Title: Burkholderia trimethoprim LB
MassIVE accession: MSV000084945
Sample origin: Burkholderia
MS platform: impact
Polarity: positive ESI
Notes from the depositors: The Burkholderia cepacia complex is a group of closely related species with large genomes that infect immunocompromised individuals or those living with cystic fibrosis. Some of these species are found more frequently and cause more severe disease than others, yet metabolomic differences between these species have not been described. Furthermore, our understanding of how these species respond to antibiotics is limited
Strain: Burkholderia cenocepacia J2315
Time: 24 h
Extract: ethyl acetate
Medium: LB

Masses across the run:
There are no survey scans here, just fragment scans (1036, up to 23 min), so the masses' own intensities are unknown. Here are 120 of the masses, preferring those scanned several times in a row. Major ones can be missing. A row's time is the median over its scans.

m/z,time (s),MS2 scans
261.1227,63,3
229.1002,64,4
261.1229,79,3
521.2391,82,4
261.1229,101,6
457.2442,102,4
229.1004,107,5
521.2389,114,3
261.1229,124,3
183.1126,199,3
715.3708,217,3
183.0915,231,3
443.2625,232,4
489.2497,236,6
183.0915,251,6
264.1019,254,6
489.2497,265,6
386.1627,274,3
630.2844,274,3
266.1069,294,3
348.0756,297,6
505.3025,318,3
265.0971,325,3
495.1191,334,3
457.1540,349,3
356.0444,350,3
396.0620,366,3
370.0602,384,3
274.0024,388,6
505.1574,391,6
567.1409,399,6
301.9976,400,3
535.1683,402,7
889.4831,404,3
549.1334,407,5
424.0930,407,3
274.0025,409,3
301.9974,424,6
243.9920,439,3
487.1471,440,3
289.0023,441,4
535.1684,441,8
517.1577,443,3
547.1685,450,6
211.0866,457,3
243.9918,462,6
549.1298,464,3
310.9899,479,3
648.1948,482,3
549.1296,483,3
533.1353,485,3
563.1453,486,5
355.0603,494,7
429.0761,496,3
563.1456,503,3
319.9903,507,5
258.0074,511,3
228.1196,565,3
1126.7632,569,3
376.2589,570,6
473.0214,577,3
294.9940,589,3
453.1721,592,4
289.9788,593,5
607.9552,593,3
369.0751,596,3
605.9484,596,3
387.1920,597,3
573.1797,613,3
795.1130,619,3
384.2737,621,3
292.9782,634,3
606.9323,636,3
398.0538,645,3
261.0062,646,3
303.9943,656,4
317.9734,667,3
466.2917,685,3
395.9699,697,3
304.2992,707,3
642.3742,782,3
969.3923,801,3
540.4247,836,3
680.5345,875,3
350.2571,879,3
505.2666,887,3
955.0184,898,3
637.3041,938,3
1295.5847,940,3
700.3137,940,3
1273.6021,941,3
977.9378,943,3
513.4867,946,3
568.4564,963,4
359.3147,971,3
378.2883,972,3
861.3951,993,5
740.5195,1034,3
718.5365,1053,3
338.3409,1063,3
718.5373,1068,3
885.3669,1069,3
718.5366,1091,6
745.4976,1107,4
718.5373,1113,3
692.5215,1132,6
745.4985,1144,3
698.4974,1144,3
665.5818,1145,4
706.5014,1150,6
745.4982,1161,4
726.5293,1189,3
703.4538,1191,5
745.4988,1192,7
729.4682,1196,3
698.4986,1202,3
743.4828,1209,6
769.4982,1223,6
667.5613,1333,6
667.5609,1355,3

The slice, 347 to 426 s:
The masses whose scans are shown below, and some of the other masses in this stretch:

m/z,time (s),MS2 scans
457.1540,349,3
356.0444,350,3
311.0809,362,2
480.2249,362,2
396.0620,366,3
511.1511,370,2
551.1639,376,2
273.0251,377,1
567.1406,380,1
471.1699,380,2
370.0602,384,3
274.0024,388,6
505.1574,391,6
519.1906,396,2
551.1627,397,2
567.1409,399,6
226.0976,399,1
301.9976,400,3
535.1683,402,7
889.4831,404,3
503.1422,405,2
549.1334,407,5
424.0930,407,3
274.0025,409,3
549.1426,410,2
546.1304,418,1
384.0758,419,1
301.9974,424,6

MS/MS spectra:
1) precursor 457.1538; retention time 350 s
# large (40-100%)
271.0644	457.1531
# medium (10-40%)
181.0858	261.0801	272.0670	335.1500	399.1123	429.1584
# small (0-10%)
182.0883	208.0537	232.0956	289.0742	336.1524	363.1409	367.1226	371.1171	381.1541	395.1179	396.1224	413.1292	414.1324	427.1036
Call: Ion C22H25N4O5S+, likely [M+H]+ of C22H24N4O5S; structure open. Confidence 0.86.
Peak assignments:
- 181.0858: C10H13O3+
- 208.0537: C9H10N3OS+
- 232.0956: C13H14NO3+
- 335.1500: C19H19N4O2+
- 367.1226: C19H19N4O2S+ loss of C3H6O3
- 395.1179: C20H19N4O3S+ loss of C2H6O2
- 399.1123: C19H19N4O4S+ loss of C3H6O
- 429.1584: C21H25N4O4S+ loss of CO
- 457.1531: precursor

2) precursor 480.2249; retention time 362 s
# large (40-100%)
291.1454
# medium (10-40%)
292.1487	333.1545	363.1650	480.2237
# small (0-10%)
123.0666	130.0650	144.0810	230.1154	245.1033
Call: By mass alone: 144.0810 C10H10N+, 130.0650 C9H8N+. No formula scored well. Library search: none.

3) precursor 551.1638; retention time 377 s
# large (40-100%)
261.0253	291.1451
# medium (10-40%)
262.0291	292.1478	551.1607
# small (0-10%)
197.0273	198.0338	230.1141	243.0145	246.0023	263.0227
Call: Formula candidates: C19H35O16S+, score 0.28. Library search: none.

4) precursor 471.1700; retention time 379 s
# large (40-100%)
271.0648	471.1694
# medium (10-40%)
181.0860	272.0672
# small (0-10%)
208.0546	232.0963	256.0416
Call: Best ion formula, uncertain: C23H27N4O5S+. Confidence 0.69.
Peak assignments:
- 181.0860: C10H13O3+
- 208.0546: C9H10N3OS+
- 232.0963: C13H14NO3+
- 256.0416: C14H10NO2S+
- 471.1694: precursor

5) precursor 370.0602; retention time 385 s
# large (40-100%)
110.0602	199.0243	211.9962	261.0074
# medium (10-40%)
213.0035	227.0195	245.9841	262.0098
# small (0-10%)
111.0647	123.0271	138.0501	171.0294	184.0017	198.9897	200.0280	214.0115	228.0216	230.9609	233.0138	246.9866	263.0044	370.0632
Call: By mass alone: 110.0602 C6H8NO+. Formula candidates: C15H16NO8S+, score 0.09. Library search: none.

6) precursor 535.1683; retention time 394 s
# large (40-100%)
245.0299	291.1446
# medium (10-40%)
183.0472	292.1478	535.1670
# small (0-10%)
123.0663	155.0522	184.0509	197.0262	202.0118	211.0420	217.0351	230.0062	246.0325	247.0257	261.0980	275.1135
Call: Best ion formula, uncertain: C24H31N4O6S2+. Another ion of the same compound would help confirm this. Confidence 0.51.
Peak assignments:
- 123.0663: C5H7N4+
- 183.0472: C9H11O2S+
- 211.0420: C10H11O3S+
- 535.1670: precursor

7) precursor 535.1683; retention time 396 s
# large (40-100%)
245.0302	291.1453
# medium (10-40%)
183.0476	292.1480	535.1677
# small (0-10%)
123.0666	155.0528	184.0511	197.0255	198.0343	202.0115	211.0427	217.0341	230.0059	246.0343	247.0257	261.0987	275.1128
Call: Best ion formula, uncertain: C24H31N4O6S2+. Another ion of the same compound would help confirm this. Confidence 0.54.
Peak assignments:
- 123.0666: C5H7N4+
- 183.0476: C9H11O2S+
- 211.0427: C10H11O3S+
- 535.1677: precursor

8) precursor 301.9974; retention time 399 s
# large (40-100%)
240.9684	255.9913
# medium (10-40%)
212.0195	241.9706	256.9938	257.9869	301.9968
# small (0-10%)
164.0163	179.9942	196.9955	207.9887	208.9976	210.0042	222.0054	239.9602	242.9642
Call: Likely metal adduct ion. Confidence 0.57.

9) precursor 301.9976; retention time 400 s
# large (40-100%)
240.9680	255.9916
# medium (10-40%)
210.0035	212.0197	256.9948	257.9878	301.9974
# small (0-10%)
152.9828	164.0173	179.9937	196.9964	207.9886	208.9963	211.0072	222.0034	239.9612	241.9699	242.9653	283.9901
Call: Likely metal adduct ion. Confidence 0.57.

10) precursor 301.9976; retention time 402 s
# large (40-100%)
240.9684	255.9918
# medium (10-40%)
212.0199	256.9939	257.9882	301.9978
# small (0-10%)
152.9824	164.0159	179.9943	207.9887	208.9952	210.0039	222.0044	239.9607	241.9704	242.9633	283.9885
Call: Likely metal adduct ion. Confidence 0.57.

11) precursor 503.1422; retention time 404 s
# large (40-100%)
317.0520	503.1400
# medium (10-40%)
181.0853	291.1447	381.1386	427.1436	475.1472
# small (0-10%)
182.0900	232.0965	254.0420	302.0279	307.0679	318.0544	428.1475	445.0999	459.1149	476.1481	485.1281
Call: Ion C23H27N4O5S2+, likely [M+H]+ of C23H26N4O5S2; structure open. Confidence 0.71.
Peak assignments:
- 181.0853: C10H13O3+
- 232.0965: C13H14NO3+
- 254.0420: C10H12N3OS2+
- 291.1447: C14H19N4O3+
- 445.0999: C20H21N4O4S2+ loss of C3H6O
- 459.1149: C21H23N4O4S2+ loss of C2H4O
- 475.1472: C22H27N4O4S2+ loss of CO
- 485.1281: C23H25N4O4S2+ loss of H2O
- 503.1400: precursor

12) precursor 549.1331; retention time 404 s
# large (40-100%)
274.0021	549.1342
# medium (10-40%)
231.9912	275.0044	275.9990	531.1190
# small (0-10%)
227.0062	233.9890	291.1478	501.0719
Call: Formula candidates: C28H25N2O8S+, score 0.12. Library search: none.

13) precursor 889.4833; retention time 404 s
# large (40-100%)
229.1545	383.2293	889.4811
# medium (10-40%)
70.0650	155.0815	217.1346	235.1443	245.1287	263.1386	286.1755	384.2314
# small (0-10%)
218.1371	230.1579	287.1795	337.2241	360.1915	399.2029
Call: [M+H]+ of C46H64N8O10; a weak lead is CCC(C)C(NC(=O)C1CCCN1C(=O)CNC(=O)C1CCCN1C(=O)C(Cc1ccccc1)NC(=O)C1CCCN1C(=O)C(Cc1ccc(O)cc1)NC(=O)C(N)C(C)C)C(=O)O or something close to it. Confidence 0.51. Likely class: Carboxylic acids and derivatives.
Peak assignments:
- 70.0650: C4H8N+
- 155.0815: C7H11N2O2+
- 217.1346: C13H17N2O+
- 229.1545: C11H21N2O3+
- 235.1443: C13H19N2O2+
- 245.1287: C14H17N2O2+
- 263.1386: C14H19N2O3+
- 337.2241: C17H29N4O3+
- 889.4811: precursor
Possible structures for C46H64N8O10 [M+H]+ (probability):
- 38% CCC(C)C(NC(=O)C1CCCN1C(=O)CNC(=O)C1CCCN1C(=O)C(Cc1ccccc1)NC(=O)C1CCCN1C(=O)C(Cc1ccc(O)cc1)NC(=O)C(N)C(C)C)C(=O)O
- 62% other

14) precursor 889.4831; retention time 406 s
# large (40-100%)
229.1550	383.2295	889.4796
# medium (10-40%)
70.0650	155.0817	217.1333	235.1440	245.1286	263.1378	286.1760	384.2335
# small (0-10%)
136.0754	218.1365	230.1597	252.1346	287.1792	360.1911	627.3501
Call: [M+H]+ of C46H64N8O10; a weak lead is CCC(C)C(NC(=O)C1CCCN1C(=O)CNC(=O)C1CCCN1C(=O)C(Cc1ccccc1)NC(=O)C1CCCN1C(=O)C(Cc1ccc(O)cc1)NC(=O)C(N)C(C)C)C(=O)O or something close to it. Confidence 0.51. Likely class: Carboxylic acids and derivatives.
Peak assignments:
- 70.0650: C4H8N+
- 136.0754: C8H10NO+
- 155.0817: C7H11N2O2+
- 217.1333: C13H17N2O+
- 229.1550: C11H21N2O3+
- 235.1440: C13H19N2O2+
- 245.1286: C14H17N2O2+
- 252.1346: C12H18N3O3+
- 263.1378: C14H19N2O3+
- 889.4796: precursor
Possible structures for C46H64N8O10 [M+H]+ (probability):
- 38% CCC(C)C(NC(=O)C1CCCN1C(=O)CNC(=O)C1CCCN1C(=O)C(Cc1ccccc1)NC(=O)C1CCCN1C(=O)C(Cc1ccc(O)cc1)NC(=O)C(N)C(C)C)C(=O)O
- 62% other

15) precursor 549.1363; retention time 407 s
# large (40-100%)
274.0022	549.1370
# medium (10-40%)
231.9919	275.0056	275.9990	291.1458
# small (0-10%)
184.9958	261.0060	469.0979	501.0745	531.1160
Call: Formula candidates: C16H31N4O13P2+, score 0.11. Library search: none.

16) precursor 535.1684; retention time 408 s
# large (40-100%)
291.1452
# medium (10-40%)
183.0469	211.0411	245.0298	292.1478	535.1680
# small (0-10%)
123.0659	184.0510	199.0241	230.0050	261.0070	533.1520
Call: Best ion formula, uncertain: C24H31N4O6S2+. Another ion of the same compound would help confirm this. Confidence 0.57.
Peak assignments:
- 183.0469: C9H11O2S+
- 535.1680: precursor

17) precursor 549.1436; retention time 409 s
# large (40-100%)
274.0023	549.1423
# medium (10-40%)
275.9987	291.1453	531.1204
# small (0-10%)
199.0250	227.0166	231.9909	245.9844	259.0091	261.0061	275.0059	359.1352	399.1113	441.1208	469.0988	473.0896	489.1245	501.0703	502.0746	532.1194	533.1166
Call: Precursor loses C2H4O2 to 489.1245. Formula candidates: C27H25N4O7S+, score 0.14. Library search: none.

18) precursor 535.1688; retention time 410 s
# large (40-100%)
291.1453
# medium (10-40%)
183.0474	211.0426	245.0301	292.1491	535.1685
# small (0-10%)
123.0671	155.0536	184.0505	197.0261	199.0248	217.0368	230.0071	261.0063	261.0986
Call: Best ion formula, uncertain: C24H31N4O6S2+. Another ion of the same compound would help confirm this. Confidence 0.53.
Peak assignments:
- 123.0671: C5H7N4+
- 183.0474: C9H11O2S+
- 211.0426: C10H11O3S+
- 535.1685: precursor

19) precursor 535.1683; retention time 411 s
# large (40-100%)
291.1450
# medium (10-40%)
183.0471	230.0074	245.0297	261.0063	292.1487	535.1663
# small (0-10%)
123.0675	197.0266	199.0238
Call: Best ion formula, uncertain: C24H31N4O6S2+. Another ion of the same compound would help confirm this. Confidence 0.62.
Peak assignments:
- 183.0471: C9H11O2S+
- 197.0266: C9H9O3S+
- 535.1663: precursor

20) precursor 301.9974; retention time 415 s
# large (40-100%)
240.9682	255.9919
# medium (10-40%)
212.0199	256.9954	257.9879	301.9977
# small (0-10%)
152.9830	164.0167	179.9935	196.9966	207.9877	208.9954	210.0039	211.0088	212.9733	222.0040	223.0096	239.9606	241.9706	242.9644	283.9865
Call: Likely metal adduct ion. Confidence 0.57.

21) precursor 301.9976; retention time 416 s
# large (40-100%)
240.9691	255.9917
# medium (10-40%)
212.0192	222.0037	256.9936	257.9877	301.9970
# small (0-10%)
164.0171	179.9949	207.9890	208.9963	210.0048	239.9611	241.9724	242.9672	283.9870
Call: Likely metal adduct ion. Confidence 0.57.

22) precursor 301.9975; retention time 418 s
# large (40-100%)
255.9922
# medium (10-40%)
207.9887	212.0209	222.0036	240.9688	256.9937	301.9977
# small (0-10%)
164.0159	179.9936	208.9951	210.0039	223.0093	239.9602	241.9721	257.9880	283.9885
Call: Likely metal adduct ion. Confidence 0.57.

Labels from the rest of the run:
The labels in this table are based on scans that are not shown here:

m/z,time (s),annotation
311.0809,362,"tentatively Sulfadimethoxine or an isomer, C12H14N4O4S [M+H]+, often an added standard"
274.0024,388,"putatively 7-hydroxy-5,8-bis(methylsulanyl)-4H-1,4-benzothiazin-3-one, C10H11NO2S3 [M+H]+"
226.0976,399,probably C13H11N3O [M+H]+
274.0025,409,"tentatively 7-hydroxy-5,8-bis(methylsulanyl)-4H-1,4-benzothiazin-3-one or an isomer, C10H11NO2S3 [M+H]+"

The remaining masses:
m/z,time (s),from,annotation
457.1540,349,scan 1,probably C22H24N4O5S [M+H]+
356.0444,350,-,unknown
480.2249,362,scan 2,unknown
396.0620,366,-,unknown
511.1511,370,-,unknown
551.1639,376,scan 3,unknown
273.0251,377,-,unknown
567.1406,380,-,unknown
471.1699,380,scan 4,tentatively C23H27N4O5S+
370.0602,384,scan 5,unknown
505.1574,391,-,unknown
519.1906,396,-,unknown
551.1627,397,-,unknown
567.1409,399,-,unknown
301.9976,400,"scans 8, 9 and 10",probably a metal adduct ion
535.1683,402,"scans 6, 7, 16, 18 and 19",tentatively C24H31N4O6S2+
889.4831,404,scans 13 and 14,"tentatively CCC(C)C(NC(=O)C1CCCN1C(=O)CNC(=O)C1CCCN1C(=O)C(Cc1ccccc1)NC(=O)C1CCCN1C(=O)C(Cc1ccc(O)cc1)NC(=O)C(N)C(C)C)C(=O)O or an isomer, C46H64N8O10 [M+H]+"
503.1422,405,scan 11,probably C23H26N4O5S2 [M+H]+
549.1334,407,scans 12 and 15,unknown
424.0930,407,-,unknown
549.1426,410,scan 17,unknown
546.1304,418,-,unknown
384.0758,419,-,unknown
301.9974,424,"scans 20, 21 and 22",probably a metal adduct ion